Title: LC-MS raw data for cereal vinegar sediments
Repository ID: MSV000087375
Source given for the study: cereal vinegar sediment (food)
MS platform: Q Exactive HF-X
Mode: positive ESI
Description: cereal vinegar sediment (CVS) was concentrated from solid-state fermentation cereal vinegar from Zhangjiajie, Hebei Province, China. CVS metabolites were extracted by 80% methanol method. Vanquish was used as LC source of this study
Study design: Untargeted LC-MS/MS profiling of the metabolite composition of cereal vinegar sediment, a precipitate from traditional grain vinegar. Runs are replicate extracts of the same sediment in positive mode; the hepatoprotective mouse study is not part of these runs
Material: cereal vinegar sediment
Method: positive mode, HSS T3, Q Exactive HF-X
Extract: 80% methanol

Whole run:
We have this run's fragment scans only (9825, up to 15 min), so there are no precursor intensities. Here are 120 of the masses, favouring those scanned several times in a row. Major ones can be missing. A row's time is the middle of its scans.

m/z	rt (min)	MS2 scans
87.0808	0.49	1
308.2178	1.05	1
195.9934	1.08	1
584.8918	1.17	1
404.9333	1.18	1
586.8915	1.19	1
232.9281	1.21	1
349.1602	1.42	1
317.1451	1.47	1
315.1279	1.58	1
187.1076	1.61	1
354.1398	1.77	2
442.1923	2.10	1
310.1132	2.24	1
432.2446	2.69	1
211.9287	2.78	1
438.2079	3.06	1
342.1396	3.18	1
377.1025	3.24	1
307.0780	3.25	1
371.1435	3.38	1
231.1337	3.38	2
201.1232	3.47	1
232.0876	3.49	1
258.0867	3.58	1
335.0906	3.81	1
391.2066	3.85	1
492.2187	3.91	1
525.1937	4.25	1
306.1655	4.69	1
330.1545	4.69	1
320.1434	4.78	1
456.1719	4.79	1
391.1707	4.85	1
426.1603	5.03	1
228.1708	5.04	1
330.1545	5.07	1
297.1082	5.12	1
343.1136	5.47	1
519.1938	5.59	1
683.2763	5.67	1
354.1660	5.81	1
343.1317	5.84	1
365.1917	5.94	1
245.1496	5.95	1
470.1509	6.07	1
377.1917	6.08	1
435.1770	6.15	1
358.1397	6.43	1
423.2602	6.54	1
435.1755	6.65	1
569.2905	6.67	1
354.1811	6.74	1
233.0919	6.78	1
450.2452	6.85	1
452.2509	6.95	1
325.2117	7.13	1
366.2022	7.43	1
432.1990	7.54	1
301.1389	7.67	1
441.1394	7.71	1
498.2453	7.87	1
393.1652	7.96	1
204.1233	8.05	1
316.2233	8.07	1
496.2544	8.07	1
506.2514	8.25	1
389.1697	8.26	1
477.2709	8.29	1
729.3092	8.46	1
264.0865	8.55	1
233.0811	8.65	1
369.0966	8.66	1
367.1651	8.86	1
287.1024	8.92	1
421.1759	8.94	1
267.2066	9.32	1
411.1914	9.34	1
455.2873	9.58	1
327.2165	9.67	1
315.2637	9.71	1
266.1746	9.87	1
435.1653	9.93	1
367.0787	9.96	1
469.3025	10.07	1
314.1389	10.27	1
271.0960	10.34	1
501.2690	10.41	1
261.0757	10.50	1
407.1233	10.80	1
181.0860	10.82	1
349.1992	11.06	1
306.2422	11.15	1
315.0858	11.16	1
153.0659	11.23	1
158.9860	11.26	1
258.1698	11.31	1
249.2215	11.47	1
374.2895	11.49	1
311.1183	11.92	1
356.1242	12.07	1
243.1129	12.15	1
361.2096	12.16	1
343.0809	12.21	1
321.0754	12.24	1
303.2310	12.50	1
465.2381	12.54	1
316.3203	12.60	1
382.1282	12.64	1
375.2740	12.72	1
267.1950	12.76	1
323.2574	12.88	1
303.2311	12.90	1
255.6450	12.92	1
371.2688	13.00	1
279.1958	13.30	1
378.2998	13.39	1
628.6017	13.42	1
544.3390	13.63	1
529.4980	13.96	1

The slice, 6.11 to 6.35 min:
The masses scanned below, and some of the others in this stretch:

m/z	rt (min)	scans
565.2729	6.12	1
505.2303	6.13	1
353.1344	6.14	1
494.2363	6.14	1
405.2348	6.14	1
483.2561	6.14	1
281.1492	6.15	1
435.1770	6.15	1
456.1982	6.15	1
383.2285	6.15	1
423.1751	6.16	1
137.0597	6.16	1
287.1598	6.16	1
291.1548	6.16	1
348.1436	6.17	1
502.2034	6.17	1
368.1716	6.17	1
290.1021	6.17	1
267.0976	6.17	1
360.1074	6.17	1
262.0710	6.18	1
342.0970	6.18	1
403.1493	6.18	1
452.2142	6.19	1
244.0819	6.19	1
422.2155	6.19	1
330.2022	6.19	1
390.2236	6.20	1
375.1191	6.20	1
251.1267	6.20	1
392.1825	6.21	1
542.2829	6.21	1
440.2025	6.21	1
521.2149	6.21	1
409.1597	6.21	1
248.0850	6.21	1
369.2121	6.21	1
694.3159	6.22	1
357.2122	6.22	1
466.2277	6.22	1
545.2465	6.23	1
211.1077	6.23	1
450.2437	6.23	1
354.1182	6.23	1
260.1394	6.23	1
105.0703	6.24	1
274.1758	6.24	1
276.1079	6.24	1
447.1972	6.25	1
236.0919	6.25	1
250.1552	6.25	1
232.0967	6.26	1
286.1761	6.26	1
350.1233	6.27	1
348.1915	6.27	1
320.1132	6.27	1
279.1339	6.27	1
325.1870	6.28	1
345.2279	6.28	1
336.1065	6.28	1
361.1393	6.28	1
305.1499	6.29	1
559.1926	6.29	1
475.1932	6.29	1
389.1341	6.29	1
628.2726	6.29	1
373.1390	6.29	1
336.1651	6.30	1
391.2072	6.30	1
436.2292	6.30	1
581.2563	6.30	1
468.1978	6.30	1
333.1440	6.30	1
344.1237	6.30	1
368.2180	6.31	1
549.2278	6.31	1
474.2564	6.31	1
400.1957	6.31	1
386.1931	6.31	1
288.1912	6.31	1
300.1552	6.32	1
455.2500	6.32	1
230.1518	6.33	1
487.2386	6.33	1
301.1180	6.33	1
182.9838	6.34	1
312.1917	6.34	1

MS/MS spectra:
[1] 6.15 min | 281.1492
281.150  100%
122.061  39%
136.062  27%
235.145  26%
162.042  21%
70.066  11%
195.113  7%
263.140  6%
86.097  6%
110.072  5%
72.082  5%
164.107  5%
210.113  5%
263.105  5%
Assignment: Likely formula C14H20N2O4 ([M+H]+, ion C14H21N2O4+). (p = 0.91). Likely class: Carboxylic acids and derivatives.
Peak formulas, by exact mass: 70.066: C4H8N+; 72.082: C4H10N+; 86.097: C5H12N+ loss of C9H9NO4; 122.061: C7H8NO+ loss of C7H13NO3; 164.107: C10H14NO+ loss of C4H7NO3; 195.113: C10H15N2O2+ loss of C4H6O2; 210.113: C11H16NO3+ loss of C3H5NO; 235.145: C13H19N2O2+ loss of CH2O2; 263.140: C14H19N2O3+ loss of H2O; 281.150: C14H21N2O4+ precursor

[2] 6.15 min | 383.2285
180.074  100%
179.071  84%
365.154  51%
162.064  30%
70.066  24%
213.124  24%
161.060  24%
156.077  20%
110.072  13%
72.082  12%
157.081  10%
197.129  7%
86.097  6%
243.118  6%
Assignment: Likely formula C18H30N4O5 ([M+H]+, ion C18H31N4O5+). (p = 0.99). Likely class: Polypeptides.
Peak formulas, by exact mass: 70.066: C4H8N+; 72.082: C4H10N+; 86.097: C5H12N+; 110.072: C5H8N3+; 156.077: C6H10N3O2+; 161.060: C10H9O2+; 179.071: C10H11O3+; 197.129: C10H17N2O2+ loss of C8H14N2O3; 213.124: C10H17N2O3+ loss of C8H14N2O2

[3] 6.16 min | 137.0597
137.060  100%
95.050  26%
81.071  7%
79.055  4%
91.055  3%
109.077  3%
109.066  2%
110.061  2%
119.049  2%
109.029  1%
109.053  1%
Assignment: Ion formula C8H9O2+; adduct and structure open. (p = 1.00).
Peak formulas, by exact mass: 79.055: C6H7+ loss of C2H2O2; 81.071: C6H9+ loss of C2O2; 91.055: C7H7+ loss of CH2O2; 95.050: C6H7O+ loss of C2H2O; 109.029: C6H5O2+ loss of C2H4; 109.066: C7H9O+ loss of CO; 119.049: C8H7O+ loss of H2O; 137.060: C8H9O2+ precursor

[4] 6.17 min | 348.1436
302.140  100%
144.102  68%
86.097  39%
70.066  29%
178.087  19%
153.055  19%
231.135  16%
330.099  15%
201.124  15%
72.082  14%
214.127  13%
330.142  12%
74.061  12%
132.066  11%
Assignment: Precursor loses CH2O2 to 302.140. Small ions: 153.055 C8H9O3+, 144.102 C7H14NO2+, 132.066 C5H10NO3+, 86.097 C5H12N+, 74.061 C3H8NO+, 72.082 C4H10N+, 70.066 C4H8N+. Commonly read as 86.097 (leucine or isoleucine immonium), 70.066 (proline immonium), though other structures fit.

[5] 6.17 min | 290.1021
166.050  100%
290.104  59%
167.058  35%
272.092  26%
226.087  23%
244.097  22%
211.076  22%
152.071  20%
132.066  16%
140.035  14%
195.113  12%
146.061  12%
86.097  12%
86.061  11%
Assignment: Ion formula C15H16NO5+; adduct and structure open. (p = 1.00).
Peak formulas, by exact mass: 86.061: C4H8NO+; 132.066: C5H10NO3+ loss of C10H6O2; 140.035: C6H6NO3+ loss of C9H10O2; 146.061: C9H8NO+ loss of C6H8O4; 152.071: C8H10NO2+ loss of C7H6O3; 166.050: C8H8NO3+ loss of C7H8O2; 167.058: C8H9NO3+•; 211.076: C14H11O2+ loss of CH5NO3; 226.087: C14H12NO2+ loss of CH2O2 + H2O; 244.097: C14H14NO3+ loss of CH2O2; 272.092: C15H14NO4+ loss of H2O; 290.104: C15H16NO5+ precursor

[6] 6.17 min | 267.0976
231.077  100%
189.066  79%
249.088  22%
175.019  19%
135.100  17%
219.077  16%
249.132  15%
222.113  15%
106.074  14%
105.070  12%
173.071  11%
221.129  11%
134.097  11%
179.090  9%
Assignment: Likely formula C12H14N2O5 ([M+H]+, ion C12H15N2O5+). (p = 1.00).
Peak formulas, by exact mass: 105.070: C8H9+ loss of C4H6N2O5; 134.097: C9H12N+ loss of C3H3NO5; 173.071: C10H9N2O+ loss of C2H6O4; 189.066: C10H9N2O2+ loss of C2H6O3; 219.077: C11H11N2O3+ loss of CH4O2; 231.077: C12H11N2O3+ loss of 2 H2O; 249.088: C12H13N2O4+ loss of H2O

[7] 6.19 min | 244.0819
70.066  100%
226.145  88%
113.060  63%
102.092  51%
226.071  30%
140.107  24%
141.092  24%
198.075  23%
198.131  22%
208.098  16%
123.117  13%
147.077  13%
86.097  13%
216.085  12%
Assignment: Best ion formula, uncertain: C10H14NO6+.

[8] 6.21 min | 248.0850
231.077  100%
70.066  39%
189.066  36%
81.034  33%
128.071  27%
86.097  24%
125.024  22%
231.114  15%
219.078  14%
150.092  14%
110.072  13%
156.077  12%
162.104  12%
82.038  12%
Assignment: Small ions: 110.072 C5H8N3+, 81.034 C5H5O+, 70.066 C4H8N+. Commonly read as 70.066 (proline immonium), though other structures fit.

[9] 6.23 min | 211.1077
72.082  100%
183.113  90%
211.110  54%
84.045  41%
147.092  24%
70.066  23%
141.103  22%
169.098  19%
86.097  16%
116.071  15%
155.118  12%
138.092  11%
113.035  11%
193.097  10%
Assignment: Ion formula C10H15N2O3+; adduct and structure open. (p = 1.00). Likely class: Carboxylic acids and derivatives.
Peak formulas, by exact mass: 70.066: C4H8N+ loss of C6H7NO3; 72.082: C4H10N+ loss of C6H5NO3; 84.045: C4H6NO+ loss of C6H9NO2; 86.097: C5H12N+ loss of C5H3NO3; 113.035: C4H5N2O2+ loss of C6H10O; 116.071: C5H10NO2+ loss of C5H5NO; 138.092: C8H12NO+ loss of C2H3NO2; 141.103: C7H13N2O+ loss of C3H2O2; 147.092: C9H11N2+ loss of CH2O2 + H2O; 155.118: C8H15N2O+ loss of C2O2; 169.098: C8H13N2O2+ loss of C2H2O; 183.113: C9H15N2O2+ loss of CO; 193.097: C10H13N2O2+ loss of H2O; 211.110: C10H15N2O3+ precursor

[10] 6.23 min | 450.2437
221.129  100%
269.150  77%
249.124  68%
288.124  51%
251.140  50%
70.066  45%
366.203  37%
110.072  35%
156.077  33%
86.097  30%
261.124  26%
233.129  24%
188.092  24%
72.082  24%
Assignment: Small ions: 156.077 C6H10N3O2+, 110.072 C5H8N3+, 86.097 C5H12N+, 72.082 C4H10N+, 70.066 C4H8N+. Commonly read as 110.072 (histidine immonium), 86.097 (leucine or isoleucine immonium), 70.066 (proline immonium), though other structures fit.

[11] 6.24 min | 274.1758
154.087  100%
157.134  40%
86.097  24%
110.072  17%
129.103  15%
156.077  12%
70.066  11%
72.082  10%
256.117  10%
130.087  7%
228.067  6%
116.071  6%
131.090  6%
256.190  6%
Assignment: Likely formula C12H23N3O4 ([M+H]+, ion C12H24N3O4+). (p = 0.82).
Peak formulas, by exact mass: 70.066: C4H8N+; 72.082: C4H10N+; 86.097: C5H12N+ loss of C7H12N2O4; 110.072: C5H8N3+ loss of C7H16O4; 116.071: C5H10NO2+ loss of C7H14N2O2; 129.103: C6H13N2O+ loss of C6H11NO3; 130.087: C6H12NO2+ loss of C6H12N2O2; 154.087: C8H12NO2+ loss of C4H12N2O2; 156.077: C6H10N3O2+ loss of C6H14O2; 157.134: C8H17N2O+ loss of C4H7NO3

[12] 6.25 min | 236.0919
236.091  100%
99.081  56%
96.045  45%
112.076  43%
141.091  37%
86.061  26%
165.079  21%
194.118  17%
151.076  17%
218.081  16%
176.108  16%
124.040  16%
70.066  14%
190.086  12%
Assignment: Ion formula C12H14NO4+; adduct and structure open. (p = 0.97).
Peak formulas, by exact mass: 70.066: C4H8N+ loss of C8H6O4; 86.061: C4H8NO+ loss of C8H6O3; 96.045: C5H6NO+ loss of C7H8O3; 99.081: C6H11O+ loss of C6H3NO3; 112.076: C6H10NO+ loss of C6H4O3; 124.040: C6H6NO2+ loss of C6H8O2; 151.076: C9H11O2+ loss of C3H3NO2; 165.079: C9H11NO2+•; 218.081: C12H12NO3+ loss of H2O; 236.091: C12H14NO4+ precursor

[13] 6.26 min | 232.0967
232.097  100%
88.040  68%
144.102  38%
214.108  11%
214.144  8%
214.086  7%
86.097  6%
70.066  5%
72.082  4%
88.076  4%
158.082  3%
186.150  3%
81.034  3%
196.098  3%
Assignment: Best ion formula, uncertain: C13H14NO3+. (p = 0.84).
Peak formulas, by exact mass: 70.066: C4H8N+ loss of C9H6O3; 81.034: C5H5O+ loss of C8H9NO2; 88.040: C3H6NO2+ loss of C10H8O; 214.086: C13H12NO2+ loss of H2O; 232.097: C13H14NO3+ precursor

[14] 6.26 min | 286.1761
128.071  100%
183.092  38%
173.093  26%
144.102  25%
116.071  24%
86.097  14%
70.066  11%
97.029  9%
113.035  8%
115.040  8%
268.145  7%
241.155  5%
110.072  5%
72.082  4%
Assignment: Likely formula C13H23N3O4 ([M+H]+, ion C13H24N3O4+). (p = 0.98).
Peak formulas, by exact mass: 70.066: C4H8N+; 72.082: C4H10N+; 86.097: C5H12N+; 97.029: C5H5O2+ loss of C8H19N3O2; 110.072: C5H8N3+ loss of C8H16O4; 113.035: C4H5N2O2+ loss of C9H19NO2; 115.040: C5H7O3+ loss of C8H17N3O; 116.071: C5H10NO2+ loss of C8H14N2O2; 128.071: C6H10NO2+ loss of C7H14N2O2; 144.102: C7H14NO2+ loss of C6H10N2O2; 173.093: C7H13N2O3+ loss of C6H11NO; 183.092: C12H11N2+; 241.155: C12H21N2O3+ loss of CH3NO

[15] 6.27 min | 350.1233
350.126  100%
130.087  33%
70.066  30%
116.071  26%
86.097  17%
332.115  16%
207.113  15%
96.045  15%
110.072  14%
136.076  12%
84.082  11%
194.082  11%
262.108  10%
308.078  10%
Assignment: Likely formula C17H19NO7 ([M+H]+, ion C17H20NO7+). (p = 0.84).
Peak formulas, by exact mass: 70.066: C4H8N+; 84.082: C5H10N+; 86.097: C5H12N+; 96.045: C5H6NO+; 116.071: C5H10NO2+; 130.087: C6H12NO2+; 136.076: C8H10NO+; 194.082: C10H12NO3+ loss of C7H8O4; 262.108: C14H16NO4+ loss of C3H4O3; 308.078: C14H14NO7+ loss of C3H6; 332.115: C17H18NO6+ loss of H2O; 350.126: C17H20NO7+ precursor

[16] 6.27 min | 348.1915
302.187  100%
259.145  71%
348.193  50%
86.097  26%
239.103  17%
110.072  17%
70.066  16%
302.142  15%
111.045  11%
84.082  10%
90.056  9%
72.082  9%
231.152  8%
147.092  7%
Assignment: Best ion formula, uncertain: C18H26N3O4+. (p = 0.84).
Peak formulas, by exact mass: 70.066: C4H8N+; 72.082: C4H10N+; 84.082: C5H10N+; 86.097: C5H12N+; 90.056: C3H8NO2+; 110.072: C5H8N3+; 111.045: C6H7O2+; 147.092: C9H11N2+; 239.103: C11H15N2O4+ loss of C7H11N; 259.145: C15H19N2O2+ loss of C3H7NO2; 302.187: C17H24N3O2+ loss of CH2O2; 348.193: C18H26N3O4+ precursor

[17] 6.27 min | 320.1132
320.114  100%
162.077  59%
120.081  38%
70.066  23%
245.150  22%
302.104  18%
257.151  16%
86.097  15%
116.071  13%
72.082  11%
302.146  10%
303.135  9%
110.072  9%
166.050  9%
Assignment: Best ion formula, uncertain: C16H18NO6+. (p = 0.68).
Peak formulas, by exact mass: 70.066: C4H8N+; 72.082: C4H10N+; 86.097: C5H12N+; 116.071: C5H10NO2+; 120.081: C8H10N+; 162.077: C6H12NO4+ loss of C10H6O2; 166.050: C8H8NO3+ loss of C8H10O3; 302.104: C16H16NO5+ loss of H2O; 320.114: C16H18NO6+ precursor

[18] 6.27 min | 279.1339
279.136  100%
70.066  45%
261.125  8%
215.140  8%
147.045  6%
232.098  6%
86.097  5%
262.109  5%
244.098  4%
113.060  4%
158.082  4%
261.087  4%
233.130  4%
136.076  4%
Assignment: Best ion formula, uncertain: C14H19N2O4+. (p = 0.87). Likely class: Carboxylic acids and derivatives.
Peak formulas, by exact mass: 70.066: C4H8N+; 86.097: C5H12N+ loss of C9H7NO4; 113.060: C6H9O2+ loss of C8H10N2O2; 136.076: C8H10NO+ loss of C6H9NO3; 147.045: C9H7O2+ loss of C5H12N2O2; 158.082: C7H12NO3+ loss of C7H7NO; 232.098: C13H14NO3+ loss of CH5NO; 233.130: C13H17N2O2+ loss of CH2O2; 244.098: C14H14NO3+ loss of H2O + NH3; 261.125: C14H17N2O3+ loss of H2O; 262.109: C14H16NO4+ loss of NH3; 279.136: C14H19N2O4+ precursor

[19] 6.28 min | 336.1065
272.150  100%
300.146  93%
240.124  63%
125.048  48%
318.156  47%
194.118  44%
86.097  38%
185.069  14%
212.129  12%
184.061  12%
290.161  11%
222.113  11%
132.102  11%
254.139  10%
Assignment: Small ions: 132.102 C6H14NO2+, 86.097 C5H12N+. Commonly read as 86.097 (leucine or isoleucine immonium), though other structures fit.

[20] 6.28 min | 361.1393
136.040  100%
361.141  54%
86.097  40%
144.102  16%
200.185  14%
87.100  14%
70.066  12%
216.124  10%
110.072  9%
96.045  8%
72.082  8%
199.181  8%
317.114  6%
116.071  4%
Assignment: Best ion formula, uncertain: C18H21N2O6+. (p = 0.72).
Peak formulas, by exact mass: 70.066: C4H8N+; 72.082: C4H10N+; 86.097: C5H12N+; 96.045: C5H6NO+; 116.071: C5H10NO2+; 136.040: C7H6NO2+; 144.102: C7H14NO2+; 317.114: C16H17N2O5+ loss of C2H4O; 361.141: C18H21N2O6+ precursor

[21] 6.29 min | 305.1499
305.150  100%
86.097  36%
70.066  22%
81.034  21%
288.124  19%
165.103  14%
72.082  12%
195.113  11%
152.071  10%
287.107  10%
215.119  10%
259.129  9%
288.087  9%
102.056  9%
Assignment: Best ion formula, uncertain: C16H21N2O4+. This ion alone may not settle the call. (p = 0.52).
Peak formulas, by exact mass: 70.066: C4H8N+; 72.082: C4H10N+; 81.034: C5H5O+; 86.097: C5H12N+; 102.056: C4H8NO2+; 152.071: C8H10NO2+ loss of C8H11NO2; 165.103: C9H13N2O+ loss of C7H8O3; 195.113: C10H15N2O2+ loss of C6H6O2; 215.119: C13H15N2O+ loss of C3H6O3; 288.124: C16H18NO4+ loss of NH3; 305.150: C16H21N2O4+ precursor

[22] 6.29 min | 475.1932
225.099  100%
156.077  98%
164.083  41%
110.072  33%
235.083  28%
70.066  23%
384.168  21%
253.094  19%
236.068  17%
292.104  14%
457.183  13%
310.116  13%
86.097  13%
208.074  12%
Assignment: Likely formula C21H26N6O7 ([M+H]+, ion C21H27N6O7+). (p = 0.98).
Peak formulas, by exact mass: 70.066: C4H8N+; 86.097: C5H12N+; 110.072: C5H8N3+; 156.077: C6H10N3O2+; 164.083: C8H10N3O+; 208.074: C11H12O4+•; 225.099: C9H13N4O3+; 235.083: C10H11N4O3+; 236.068: C10H10N3O4+; 253.094: C10H13N4O4+; 310.116: C12H16N5O5+ loss of C9H11NO2; 384.168: C19H22N5O4+ loss of C2H5NO3

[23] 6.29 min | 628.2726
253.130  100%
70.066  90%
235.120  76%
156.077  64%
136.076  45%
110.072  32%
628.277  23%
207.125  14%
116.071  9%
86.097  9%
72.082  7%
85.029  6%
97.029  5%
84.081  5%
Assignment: Likely formula C29H37N7O9 ([M+H]+, ion C29H38N7O9+). (p = 0.98).
Peak formulas, by exact mass: 70.066: C4H8N+; 72.082: C4H10N+; 84.081: C5H10N+; 85.029: C4H5O2+; 86.097: C5H12N+; 97.029: C5H5O2+; 110.072: C5H8N3+; 116.071: C5H10NO2+; 136.076: C8H10NO+; 156.077: C6H10N3O2+; 207.125: C10H15N4O+; 235.120: C11H15N4O2+; 628.277: C29H38N7O9+ precursor

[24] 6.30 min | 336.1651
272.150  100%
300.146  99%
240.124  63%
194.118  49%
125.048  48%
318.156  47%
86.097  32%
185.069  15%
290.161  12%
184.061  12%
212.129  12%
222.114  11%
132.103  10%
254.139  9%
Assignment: Likely formula C14H25NO8 ([M+H]+, ion C14H26NO8+). (p = 1.00). Likely class: Carboxylic acids and derivatives.
Peak formulas, by exact mass: 86.097: C5H12N+; 125.048: C6H7NO2+•; 132.103: C6H14NO2+; 184.061: C8H10NO4+; 185.069: C8H11NO4+•; 194.118: C11H16NO2+; 212.129: C11H18NO3+ loss of C3H8O5; 222.114: C12H16NO3+; 240.124: C12H18NO4+; 254.139: C13H20NO4+; 272.150: C13H22NO5+ loss of CH2O2 + H2O; 290.161: C13H24NO6+ loss of CH2O2; 300.146: C14H22NO6+ loss of 2 H2O; 318.156: C14H24NO7+ loss of H2O

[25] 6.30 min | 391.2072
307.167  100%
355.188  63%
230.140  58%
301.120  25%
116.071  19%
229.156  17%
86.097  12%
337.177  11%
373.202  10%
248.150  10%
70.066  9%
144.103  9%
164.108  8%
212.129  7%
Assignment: Likely formula C17H30N2O8 ([M+H]+, ion C17H31N2O8+). (p = 0.96).
Peak formulas, by exact mass: 70.066: C4H8N+; 86.097: C5H12N+; 116.071: C5H10NO2+; 144.103: C7H14NO2+; 164.108: C10H14NO+; 212.129: C11H18NO3+ loss of C6H13NO5; 229.156: C11H21N2O3+ loss of C6H10O5; 230.140: C11H20NO4+ loss of C6H11NO4; 248.150: C11H22NO5+ loss of C6H9NO3; 307.167: C16H23N2O4+; 337.177: C17H25N2O5+ loss of 3 H2O; 355.188: C17H27N2O6+ loss of 2 H2O
Structure candidates for C17H30N2O8 [M+H]+, most likely first: CC(C)CC(NCC(=O)C(O)C(O)C(O)CO)C(=O)N1CCCC1C(=O)O (in silico), p=15%; not listed, p=85%

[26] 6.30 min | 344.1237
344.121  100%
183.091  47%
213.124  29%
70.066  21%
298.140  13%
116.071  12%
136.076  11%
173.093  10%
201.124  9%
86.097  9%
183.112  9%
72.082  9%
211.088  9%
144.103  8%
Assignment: Small ions: 173.093 C7H13N2O3+, 144.103 C7H14NO2+, 136.076 C8H10NO+, 116.071 C5H10NO2+, 86.097 C5H12N+, 72.082 C4H10N+, 70.066 C4H8N+. Commonly read as 136.076 (tyrosine immonium), 86.097 (leucine or isoleucine immonium), 70.066 (proline immonium), though other structures fit.

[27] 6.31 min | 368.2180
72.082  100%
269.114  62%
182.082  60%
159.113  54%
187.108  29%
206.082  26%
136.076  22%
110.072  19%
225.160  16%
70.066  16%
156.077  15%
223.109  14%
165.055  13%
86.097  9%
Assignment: Candidate ion formulas, none certain: C18H30N3O5+, score 0.67. The first would be C18H29N3O5 as [M+H]+. If C18H30N3O5+: assigned ions: 269.114 C12H17N2O5+, 225.160 C12H21N2O2+, 223.109 C11H15N2O3+, 206.082 C11H12NO3+, 187.108 C8H15N2O3+, 182.082 C9H12NO3+, 165.055 C9H9O3+, 159.113 C7H15N2O2+, 156.077 C6H10N3O2+, 136.076 C8H10NO+, 110.072 C5H8N3+, 86.097 C5H12N+, 72.082 C4H10N+, 70.066 C4H8N+.

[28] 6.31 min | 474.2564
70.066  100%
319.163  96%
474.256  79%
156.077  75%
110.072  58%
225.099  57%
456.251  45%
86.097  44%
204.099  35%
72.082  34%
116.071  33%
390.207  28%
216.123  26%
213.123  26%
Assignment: Small ions: 156.077 C6H10N3O2+, 116.071 C5H10NO2+, 110.072 C5H8N3+, 86.097 C5H12N+, 72.082 C4H10N+, 70.066 C4H8N+. Commonly read as 110.072 (histidine immonium), 86.097 (leucine or isoleucine immonium), 70.066 (proline immonium), though other structures fit.

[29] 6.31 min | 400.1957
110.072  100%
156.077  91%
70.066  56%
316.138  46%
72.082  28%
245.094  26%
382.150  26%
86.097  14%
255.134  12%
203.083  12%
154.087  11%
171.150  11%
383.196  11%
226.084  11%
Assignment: Small ions: 171.150 C9H19N2O+, 156.077 C6H10N3O2+, 110.072 C5H8N3+, 86.097 C5H12N+, 72.082 C4H10N+, 70.066 C4H8N+. Commonly read as 110.072 (histidine immonium), 70.066 (proline immonium), though other structures fit.

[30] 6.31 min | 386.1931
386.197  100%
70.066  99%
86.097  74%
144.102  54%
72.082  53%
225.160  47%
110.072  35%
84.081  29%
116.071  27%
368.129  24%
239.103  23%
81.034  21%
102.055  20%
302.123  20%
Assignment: Small ions: 144.102 C7H14NO2+, 116.071 C5H10NO2+, 110.072 C5H8N3+, 102.055 C4H8NO2+, 86.097 C5H12N+, 84.081 C5H10N+, 81.034 C5H5O+, 72.082 C4H10N+, 70.066 C4H8N+. Commonly read as 110.072 (histidine immonium), 86.097 (leucine or isoleucine immonium), 84.081 (lysine or pipecolate immonium), though other structures fit.

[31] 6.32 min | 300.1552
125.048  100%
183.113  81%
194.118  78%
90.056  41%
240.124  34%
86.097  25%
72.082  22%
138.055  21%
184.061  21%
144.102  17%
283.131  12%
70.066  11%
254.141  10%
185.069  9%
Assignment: Best ion formula, uncertain: C13H22N3O5+. This ion alone may not settle the call. (p = 0.59).
Peak formulas, by exact mass: 70.066: C4H8N+; 72.082: C4H10N+; 86.097: C5H12N+; 90.056: C3H8NO2+; 125.048: C6H7NO2+•; 138.055: C7H8NO2+ loss of C6H14N2O3; 144.102: C7H14NO2+ loss of C6H8N2O3; 183.113: C9H15N2O2+ loss of C4H7NO3; 184.061: C8H10NO4+ loss of C5H12N2O; 194.118: C11H16NO2+ loss of C2H6N2O3; 240.124: C12H18NO4+ loss of CH4N2O; 283.131: C13H19N2O5+ loss of NH3

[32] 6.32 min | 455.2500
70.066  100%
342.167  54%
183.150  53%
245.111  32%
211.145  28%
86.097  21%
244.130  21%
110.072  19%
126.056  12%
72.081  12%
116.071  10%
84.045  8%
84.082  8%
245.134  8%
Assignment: Likely formula C21H34N4O7 ([M+H]+, ion C21H35N4O7+). (p = 0.99). Likely class: Polypeptides.
Peak formulas, by exact mass: 70.066: C4H8N+; 72.081: C4H10N+; 84.045: C4H6NO+; 84.082: C5H10N+; 86.097: C5H12N+; 110.072: C5H8N3+; 116.071: C5H10NO2+; 126.056: C6H8NO2+; 183.150: C10H19N2O+; 211.145: C11H19N2O2+; 244.130: C10H18N3O4+; 245.111: C5H17N4O7+; 342.167: C15H24N3O6+ loss of C6H11NO

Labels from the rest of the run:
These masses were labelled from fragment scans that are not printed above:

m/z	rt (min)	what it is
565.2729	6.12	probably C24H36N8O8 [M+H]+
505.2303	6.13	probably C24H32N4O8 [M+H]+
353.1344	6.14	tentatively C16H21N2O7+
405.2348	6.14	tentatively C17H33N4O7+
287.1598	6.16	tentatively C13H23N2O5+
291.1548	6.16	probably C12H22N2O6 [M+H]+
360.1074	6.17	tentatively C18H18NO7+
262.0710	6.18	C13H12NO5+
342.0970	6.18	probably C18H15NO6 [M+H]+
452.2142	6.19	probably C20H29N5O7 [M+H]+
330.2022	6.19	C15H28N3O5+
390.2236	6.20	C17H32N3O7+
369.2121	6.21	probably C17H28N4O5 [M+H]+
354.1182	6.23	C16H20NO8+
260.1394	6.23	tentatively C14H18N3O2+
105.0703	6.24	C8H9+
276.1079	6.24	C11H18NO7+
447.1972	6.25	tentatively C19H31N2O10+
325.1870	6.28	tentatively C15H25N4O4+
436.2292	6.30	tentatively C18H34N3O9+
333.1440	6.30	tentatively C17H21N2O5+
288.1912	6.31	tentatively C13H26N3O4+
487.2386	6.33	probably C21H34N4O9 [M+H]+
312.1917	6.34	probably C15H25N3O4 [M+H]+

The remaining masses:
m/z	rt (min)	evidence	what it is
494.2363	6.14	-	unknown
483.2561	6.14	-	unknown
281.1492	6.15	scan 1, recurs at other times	probably C14H20N2O4 [M+H]+ (perhaps background, or a peak's tail)
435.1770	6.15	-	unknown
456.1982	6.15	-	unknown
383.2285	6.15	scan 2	probably C18H30N4O5 [M+H]+
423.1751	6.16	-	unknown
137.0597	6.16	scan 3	C8H9O2+
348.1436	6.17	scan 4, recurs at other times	unknown (perhaps background, or a peak's tail)
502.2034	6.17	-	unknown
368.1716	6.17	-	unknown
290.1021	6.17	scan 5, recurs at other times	C15H16NO5+ (perhaps background, or a peak's tail)
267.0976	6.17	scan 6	probably C12H14N2O5 [M+H]+
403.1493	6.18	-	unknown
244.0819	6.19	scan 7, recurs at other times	tentatively C10H14NO6+ (perhaps background, or a peak's tail)
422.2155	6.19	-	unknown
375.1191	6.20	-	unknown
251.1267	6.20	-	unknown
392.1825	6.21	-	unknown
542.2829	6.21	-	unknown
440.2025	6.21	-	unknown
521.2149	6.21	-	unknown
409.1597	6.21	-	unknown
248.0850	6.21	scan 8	unknown
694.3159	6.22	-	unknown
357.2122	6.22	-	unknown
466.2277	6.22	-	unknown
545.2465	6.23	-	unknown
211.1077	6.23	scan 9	C10H15N2O3+
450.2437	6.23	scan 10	unknown
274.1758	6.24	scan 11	probably C12H23N3O4 [M+H]+
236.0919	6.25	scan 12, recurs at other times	C12H14NO4+ (perhaps background, or a peak's tail)
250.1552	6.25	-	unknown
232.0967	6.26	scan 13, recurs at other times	tentatively C13H14NO3+ (perhaps background, or a peak's tail)
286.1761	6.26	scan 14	probably C13H23N3O4 [M+H]+
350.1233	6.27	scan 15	probably C17H19NO7 [M+H]+
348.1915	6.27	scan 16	tentatively C18H26N3O4+
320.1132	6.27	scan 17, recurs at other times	tentatively C16H18NO6+ (perhaps background, or a peak's tail)
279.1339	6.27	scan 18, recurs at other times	tentatively C14H19N2O4+ (perhaps background, or a peak's tail)
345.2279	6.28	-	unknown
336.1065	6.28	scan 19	unknown
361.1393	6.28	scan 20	tentatively C18H21N2O6+
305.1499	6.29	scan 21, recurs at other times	tentatively C16H21N2O4+ (perhaps background, or a peak's tail)
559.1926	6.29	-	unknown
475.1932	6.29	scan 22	probably C21H26N6O7 [M+H]+
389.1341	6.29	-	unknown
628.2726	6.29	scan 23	probably C29H37N7O9 [M+H]+
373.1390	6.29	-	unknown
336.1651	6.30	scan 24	probably C14H25NO8 [M+H]+
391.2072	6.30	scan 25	probably C17H30N2O8 [M+H]+
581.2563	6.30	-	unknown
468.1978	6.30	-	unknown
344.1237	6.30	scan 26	unknown
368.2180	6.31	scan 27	unknown
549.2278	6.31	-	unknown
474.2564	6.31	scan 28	unknown
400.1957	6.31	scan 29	unknown
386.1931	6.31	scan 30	unknown
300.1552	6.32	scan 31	tentatively C13H22N3O5+
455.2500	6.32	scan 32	probably C21H34N4O7 [M+H]+
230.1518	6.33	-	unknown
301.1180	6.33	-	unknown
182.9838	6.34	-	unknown